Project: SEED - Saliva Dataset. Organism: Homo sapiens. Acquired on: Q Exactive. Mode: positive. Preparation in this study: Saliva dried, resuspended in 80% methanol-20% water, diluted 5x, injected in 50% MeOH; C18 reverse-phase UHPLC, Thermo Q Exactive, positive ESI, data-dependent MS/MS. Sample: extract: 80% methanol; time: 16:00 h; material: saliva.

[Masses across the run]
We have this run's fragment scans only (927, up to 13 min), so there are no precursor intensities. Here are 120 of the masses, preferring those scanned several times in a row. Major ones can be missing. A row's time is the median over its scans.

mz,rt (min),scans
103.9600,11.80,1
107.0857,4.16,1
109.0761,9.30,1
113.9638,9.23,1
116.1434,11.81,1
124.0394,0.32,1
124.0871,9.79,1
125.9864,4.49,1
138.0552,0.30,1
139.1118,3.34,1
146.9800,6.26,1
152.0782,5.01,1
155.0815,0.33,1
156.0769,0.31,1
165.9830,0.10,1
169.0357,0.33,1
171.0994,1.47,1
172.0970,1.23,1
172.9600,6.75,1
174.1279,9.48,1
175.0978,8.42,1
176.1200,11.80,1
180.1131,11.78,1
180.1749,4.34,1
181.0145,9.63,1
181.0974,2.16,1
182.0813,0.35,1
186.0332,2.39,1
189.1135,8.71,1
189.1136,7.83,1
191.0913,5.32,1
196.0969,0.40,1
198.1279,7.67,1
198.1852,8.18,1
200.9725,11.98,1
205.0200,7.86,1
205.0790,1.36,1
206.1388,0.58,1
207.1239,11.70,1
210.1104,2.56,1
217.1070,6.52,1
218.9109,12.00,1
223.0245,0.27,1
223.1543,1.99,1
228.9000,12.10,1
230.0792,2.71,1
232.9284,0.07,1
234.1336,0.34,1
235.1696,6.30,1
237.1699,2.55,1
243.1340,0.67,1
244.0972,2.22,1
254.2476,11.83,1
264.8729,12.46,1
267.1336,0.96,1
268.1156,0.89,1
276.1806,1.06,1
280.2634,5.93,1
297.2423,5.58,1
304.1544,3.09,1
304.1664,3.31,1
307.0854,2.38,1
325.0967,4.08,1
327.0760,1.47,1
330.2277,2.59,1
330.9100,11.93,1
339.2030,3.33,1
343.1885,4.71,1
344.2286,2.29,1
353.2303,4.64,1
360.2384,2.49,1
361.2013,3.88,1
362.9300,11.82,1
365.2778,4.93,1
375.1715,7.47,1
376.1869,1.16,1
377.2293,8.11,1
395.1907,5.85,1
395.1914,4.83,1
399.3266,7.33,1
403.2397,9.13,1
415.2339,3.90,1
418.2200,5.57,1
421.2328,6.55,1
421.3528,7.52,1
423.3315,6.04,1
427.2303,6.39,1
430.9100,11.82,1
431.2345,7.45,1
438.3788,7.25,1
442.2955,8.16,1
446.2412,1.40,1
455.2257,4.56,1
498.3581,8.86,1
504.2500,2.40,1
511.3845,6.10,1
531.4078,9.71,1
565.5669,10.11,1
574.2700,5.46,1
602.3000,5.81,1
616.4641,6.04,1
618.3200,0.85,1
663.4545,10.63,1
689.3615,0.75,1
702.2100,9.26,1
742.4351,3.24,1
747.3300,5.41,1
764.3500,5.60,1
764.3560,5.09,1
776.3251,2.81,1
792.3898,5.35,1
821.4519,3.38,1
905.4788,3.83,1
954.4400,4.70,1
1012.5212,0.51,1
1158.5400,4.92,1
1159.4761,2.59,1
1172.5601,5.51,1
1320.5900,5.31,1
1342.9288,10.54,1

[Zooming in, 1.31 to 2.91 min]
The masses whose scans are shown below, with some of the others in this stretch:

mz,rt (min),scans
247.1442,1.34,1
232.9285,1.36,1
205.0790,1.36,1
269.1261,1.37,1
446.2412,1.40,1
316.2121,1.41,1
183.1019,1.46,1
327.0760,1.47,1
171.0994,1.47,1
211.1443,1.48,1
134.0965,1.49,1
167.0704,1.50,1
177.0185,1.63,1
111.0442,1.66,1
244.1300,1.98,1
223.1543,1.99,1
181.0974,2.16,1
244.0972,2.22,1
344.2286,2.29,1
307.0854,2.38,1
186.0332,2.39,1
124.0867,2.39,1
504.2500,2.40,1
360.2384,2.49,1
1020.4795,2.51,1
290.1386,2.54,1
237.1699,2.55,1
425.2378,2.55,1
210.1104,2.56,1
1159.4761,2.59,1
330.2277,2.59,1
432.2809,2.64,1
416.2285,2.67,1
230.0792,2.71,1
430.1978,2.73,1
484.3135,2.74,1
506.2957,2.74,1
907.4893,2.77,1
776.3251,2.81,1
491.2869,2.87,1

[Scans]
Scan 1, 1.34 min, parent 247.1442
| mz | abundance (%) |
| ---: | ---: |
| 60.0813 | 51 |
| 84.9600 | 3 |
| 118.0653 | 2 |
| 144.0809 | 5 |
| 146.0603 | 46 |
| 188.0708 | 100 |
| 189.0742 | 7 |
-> Hypaphorine, C14H18N2O2, [M+H]+, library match (level 2). SMILES C[N+](C)(C)C(Cc1c[nH]c2ccccc12)C(=O)[O-]. Belongs to Carboxylic acids and derivatives.
Peak assignments:
60.0813 C3H10N+ protonated trimethylamine
118.0653 C8H8N+ loss of C6H11NO2
144.0809 C10H10N+ loss of C4H9NO2
146.0603 C9H8NO+ loss of C5H11NO
188.0708 C11H10NO2+ loss of C3H9N

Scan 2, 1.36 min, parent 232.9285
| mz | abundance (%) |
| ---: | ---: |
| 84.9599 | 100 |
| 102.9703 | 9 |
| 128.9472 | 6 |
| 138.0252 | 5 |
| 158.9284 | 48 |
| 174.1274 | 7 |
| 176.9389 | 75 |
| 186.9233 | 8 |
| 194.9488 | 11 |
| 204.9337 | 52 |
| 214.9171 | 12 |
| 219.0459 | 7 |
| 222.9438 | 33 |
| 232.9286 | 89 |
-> Reads as inorganic or metal-containing ion.

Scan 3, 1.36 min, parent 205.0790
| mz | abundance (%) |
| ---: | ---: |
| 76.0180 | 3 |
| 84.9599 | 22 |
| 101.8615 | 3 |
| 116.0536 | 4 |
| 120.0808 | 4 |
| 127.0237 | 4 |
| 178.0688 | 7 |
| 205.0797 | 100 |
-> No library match. No confident formula. Losses from the precursor: HCN to 178.0688. Low-mass fragments fit 120.0808 C8H10N+. Possible markers: 120.0808 (phenylalanine immonium).

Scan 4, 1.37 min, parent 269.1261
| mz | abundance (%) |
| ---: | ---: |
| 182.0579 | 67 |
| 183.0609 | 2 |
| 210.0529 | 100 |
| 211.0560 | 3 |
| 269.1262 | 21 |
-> Appears at about the same time as scan 1, and together they fit one molecule, C14H18N2O2, as [M+H]+ there and [M+Na]+ here. [M+Na]+ of C14H18N2O2, probably Hypaphorine, C[N+](C)(C)C(Cc1c[nH]c2ccccc12)C(=O)O.
Peak assignments:
182.0579 C10H9NNaO+ loss of C4H9NO
210.0529 C11H9NNaO2+ loss of C3H9N
269.1262 C14H18N2NaO2+ precursor
Ranked candidates:
Hypaphorine, C[N+](C)(C)C(Cc1c[nH]c2ccccc12)C(=O)O as [M+Na]+ (81%)
3-(1H-indol-3-yl)-2-(propylamino)propanoic acid, CCCNC(Cc1c[nH]c2ccccc12)C(=O)O as [M+Na]+ (7%)
none of these (12%)

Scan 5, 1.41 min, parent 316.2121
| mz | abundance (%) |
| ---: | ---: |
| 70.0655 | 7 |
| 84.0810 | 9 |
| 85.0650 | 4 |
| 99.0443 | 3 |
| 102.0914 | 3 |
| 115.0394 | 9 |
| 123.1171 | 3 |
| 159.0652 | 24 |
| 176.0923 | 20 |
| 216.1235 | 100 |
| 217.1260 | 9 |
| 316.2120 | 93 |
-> Tentatively COC(=O)CCC(=O)OCCN1C(C)(C)CC(O)CC1(C)C (C16H29NO5, [M+H]+).
Peak assignments:
70.0655 C4H8N+
84.0810 C5H10N+
85.0650 C5H9O+
115.0394 C5H7O3+
159.0652 C7H11O4+ loss of C9H19NO
176.0923 C7H14NO4+ loss of C9H16O
216.1235 C10H18NO4+ loss of C6H12O
316.2120 C16H30NO5+ precursor
Ranked candidates for C16H29NO5 [M+H]+:
COC(=O)CCC(=O)OCCN1C(C)(C)CC(O)CC1(C)C (65%)
C=C(CC(=O)OC)OOCCN1C(C)(C)CC(O)CC1(C)C (6%)
COC(=O)CCC(=O)OCCN1C(C)(C)CCC(O)C1(C)C (3%)
none of these (26%)

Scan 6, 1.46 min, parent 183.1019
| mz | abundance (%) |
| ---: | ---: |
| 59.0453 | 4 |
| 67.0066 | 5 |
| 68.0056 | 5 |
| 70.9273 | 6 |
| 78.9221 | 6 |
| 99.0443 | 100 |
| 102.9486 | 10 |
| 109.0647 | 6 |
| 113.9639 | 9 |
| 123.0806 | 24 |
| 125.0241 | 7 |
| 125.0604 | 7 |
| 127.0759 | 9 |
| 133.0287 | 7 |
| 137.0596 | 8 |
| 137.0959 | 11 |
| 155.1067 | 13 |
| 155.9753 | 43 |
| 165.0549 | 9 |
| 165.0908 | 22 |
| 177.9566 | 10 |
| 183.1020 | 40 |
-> Ion C10H15O3+, likely [M+H]+ of C10H14O3; structure open.
Peak assignments:
99.0443 C5H7O2+ loss of C5H8O
109.0647 C7H9O+ loss of C3H6O2
123.0806 C8H11O+ loss of C2H4O2
125.0241 C6H5O3+ loss of C4H10
125.0604 C7H9O2+ loss of C3H6O
127.0759 C7H11O2+ loss of C3H4O
137.0596 C8H9O2+ loss of C2H6O
137.0959 C9H13O+ loss of CH2O2
155.1067 C9H15O2+ loss of CO
165.0908 C10H13O2+ loss of H2O
183.1020 C10H15O3+ precursor

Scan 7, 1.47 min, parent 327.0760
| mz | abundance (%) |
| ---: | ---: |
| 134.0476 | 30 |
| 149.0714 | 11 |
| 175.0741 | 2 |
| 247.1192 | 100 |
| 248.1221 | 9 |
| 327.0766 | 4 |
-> Tentative composition C12H15N4O5S+.
Peak assignments:
134.0476 C7H6N2O+•
149.0714 C8H9N2O+ loss of C4H6N2O4S
247.1192 C12H15N4O2+ loss of SO3
327.0766 C12H15N4O5S+ precursor

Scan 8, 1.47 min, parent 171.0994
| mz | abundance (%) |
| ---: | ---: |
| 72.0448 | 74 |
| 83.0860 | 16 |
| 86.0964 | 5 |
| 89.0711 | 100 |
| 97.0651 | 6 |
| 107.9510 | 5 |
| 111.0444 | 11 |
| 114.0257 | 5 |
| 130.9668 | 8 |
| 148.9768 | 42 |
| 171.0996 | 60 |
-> The ion is C7H16NaO3+. Another ion of the same compound would help confirm this.

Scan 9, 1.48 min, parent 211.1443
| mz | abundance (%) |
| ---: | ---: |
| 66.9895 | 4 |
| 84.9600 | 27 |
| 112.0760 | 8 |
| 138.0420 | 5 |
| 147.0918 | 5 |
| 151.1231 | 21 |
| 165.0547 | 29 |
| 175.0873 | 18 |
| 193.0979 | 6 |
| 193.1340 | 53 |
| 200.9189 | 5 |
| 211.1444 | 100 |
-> Ion C11H19N2O2+, likely [M+H]+ of C11H18N2O2; structure open.

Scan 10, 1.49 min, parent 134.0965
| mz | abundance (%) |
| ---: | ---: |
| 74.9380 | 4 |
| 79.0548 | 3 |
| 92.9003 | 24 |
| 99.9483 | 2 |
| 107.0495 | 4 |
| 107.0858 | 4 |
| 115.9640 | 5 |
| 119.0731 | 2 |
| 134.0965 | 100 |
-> The ion is C9H12N+. Possibly formed in the source.

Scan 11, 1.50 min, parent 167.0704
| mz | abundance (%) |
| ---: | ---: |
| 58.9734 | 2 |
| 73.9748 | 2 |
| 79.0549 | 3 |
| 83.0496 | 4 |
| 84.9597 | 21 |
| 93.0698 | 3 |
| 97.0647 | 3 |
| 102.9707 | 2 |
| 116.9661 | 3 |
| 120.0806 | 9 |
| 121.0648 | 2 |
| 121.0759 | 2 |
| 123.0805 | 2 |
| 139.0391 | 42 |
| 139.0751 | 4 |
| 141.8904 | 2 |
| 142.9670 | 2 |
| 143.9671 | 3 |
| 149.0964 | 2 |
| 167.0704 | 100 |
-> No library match. No confident formula. Losses from the precursor: C2H4 to 139.0391. Low-mass fragments fit 139.0391 C7H7O3+, 97.0647 C6H9O+, 93.0698 C7H9+, 83.0496 C5H7O+, 79.0549 C6H7+.

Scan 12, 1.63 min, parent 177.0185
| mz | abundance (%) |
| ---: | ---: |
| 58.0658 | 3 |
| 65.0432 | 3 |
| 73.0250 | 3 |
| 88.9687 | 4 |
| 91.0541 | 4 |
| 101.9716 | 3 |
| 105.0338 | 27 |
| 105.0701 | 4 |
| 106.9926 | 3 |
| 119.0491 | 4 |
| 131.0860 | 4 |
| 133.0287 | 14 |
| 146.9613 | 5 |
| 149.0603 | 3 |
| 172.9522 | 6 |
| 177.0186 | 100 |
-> Tentative composition C9H5O4+.

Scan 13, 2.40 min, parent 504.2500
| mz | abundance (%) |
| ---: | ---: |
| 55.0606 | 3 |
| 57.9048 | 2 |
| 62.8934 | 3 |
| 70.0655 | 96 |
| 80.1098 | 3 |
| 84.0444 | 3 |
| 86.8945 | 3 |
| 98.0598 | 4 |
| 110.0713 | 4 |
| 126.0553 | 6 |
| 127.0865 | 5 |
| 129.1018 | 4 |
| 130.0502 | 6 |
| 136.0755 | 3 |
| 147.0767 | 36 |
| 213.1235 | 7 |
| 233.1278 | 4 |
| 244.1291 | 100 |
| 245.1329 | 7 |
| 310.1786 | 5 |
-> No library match. Candidate ion formulas, none certain: C29H34N3O5+ 0.26. Low-mass fragments fit 147.0767 C5H11N2O3+, 130.0502 C5H8NO3+, 126.0553 C6H8NO2+, 70.0655 C4H8N+. Possible markers: 70.0655 (proline immonium).

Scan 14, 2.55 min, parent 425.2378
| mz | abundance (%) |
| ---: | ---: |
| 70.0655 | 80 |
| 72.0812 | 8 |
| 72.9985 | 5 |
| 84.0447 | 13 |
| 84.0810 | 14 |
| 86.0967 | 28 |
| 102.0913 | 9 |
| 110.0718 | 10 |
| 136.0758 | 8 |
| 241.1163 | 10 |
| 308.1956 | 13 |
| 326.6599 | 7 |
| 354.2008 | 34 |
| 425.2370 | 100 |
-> Ion C18H34N4NaO6+, likely [M+Na]+ of C18H34N4O6; structure open.
Peak assignments:
70.0655 C4H8N+
72.0812 C4H10N+
84.0447 C4H6NO+
84.0810 C5H10N+
86.0967 C5H12N+
102.0913 C5H12NO+
110.0718 C5H8N3+
136.0758 C8H10NO+
241.1163 C9H18N2NaO4+ loss of C9H16N2O2
308.1956 C14H27N3NaO3+ loss of C4H7NO3
354.2008 C15H29N3NaO5+ loss of C3H5NO
425.2370 C18H34N4NaO6+ precursor

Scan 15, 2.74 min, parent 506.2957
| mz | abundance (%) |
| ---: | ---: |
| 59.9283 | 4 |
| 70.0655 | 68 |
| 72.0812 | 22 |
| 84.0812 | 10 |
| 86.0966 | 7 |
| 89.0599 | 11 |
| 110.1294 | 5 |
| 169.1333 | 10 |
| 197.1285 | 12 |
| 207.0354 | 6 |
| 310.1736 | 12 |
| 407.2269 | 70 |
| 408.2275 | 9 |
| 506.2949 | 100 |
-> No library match. No confident formula. Low-mass fragments fit 89.0599 C4H9O2+, 86.0966 C5H12N+, 84.0812 C5H10N+, 72.0812 C4H10N+, 70.0655 C4H8N+. Possible markers: 89.0599 (polyethylene glycol unit), 70.0655 (proline immonium).

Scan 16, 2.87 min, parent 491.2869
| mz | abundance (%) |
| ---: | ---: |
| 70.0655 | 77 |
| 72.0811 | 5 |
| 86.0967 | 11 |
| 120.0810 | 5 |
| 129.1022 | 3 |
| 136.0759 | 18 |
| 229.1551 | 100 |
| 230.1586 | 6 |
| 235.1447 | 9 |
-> Tentative composition C25H39N4O6+.
Peak assignments:
70.0655 C4H8N+
72.0811 C4H10N+
86.0967 C5H12N+
120.0810 C8H10N+
136.0759 C8H10NO+
229.1551 C11H21N2O3+
235.1447 C13H19N2O2+

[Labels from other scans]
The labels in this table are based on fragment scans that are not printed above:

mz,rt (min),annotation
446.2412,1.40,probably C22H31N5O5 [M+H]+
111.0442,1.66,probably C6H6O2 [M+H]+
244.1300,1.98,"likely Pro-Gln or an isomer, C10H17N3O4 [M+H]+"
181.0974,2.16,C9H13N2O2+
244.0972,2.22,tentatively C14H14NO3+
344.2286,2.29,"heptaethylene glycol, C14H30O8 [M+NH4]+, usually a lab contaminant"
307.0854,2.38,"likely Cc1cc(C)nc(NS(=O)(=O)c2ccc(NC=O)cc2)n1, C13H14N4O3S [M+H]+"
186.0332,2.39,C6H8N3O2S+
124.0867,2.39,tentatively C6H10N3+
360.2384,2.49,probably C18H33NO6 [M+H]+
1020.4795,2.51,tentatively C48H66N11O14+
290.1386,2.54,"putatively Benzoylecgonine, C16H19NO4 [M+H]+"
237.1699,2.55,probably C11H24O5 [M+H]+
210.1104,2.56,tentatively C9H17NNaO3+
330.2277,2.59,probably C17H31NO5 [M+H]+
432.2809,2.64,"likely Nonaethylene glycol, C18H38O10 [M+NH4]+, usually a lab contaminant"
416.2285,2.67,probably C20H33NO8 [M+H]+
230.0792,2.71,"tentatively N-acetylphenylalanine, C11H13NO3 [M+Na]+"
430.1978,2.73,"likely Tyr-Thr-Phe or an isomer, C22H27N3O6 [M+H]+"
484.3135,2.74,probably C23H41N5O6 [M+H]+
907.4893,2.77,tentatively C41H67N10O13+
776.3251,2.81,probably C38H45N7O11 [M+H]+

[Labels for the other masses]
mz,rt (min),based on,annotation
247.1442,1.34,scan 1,"putatively Hypaphorine, C14H18N2O2 [M+H]+"
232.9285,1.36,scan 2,probably an inorganic or metal-containing ion
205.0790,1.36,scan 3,not assigned
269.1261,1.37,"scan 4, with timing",probably [M+Na]+ of the molecule that gives 247.1442 (putatively Hypaphorine)
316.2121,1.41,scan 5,"tentatively COC(=O)CCC(=O)OCCN1C(C)(C)CC(O)CC1(C)C, C16H29NO5 [M+H]+, usually a lab contaminant"
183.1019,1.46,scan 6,probably C10H14O3 [M+H]+
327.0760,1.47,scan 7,tentatively C12H15N4O5S+
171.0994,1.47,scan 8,probably C7H16NaO3+
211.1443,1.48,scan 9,probably C11H18N2O2 [M+H]+
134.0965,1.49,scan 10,probably C9H12N+
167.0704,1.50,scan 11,not assigned
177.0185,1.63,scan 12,tentatively C9H5O4+
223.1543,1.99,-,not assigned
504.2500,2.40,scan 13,not assigned
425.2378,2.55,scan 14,probably C18H34N4O6 [M+Na]+
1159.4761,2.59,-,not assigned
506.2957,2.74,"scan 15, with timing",probably [M+Na]+ of the molecule that gives 484.3135 (C23H41N5O6)
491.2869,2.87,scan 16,tentatively C25H39N4O6+

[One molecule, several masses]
- At 1.34 min, 2 masses probably come from one molecule, putatively Hypaphorine (C14H18N2O2): 247.1442 [M+H]+ and 269.1261 [M+Na]+.
- At 2.74 min, 2 masses probably come from one molecule, C23H41N5O6: 484.3135 [M+H]+ and 506.2957 [M+Na]+.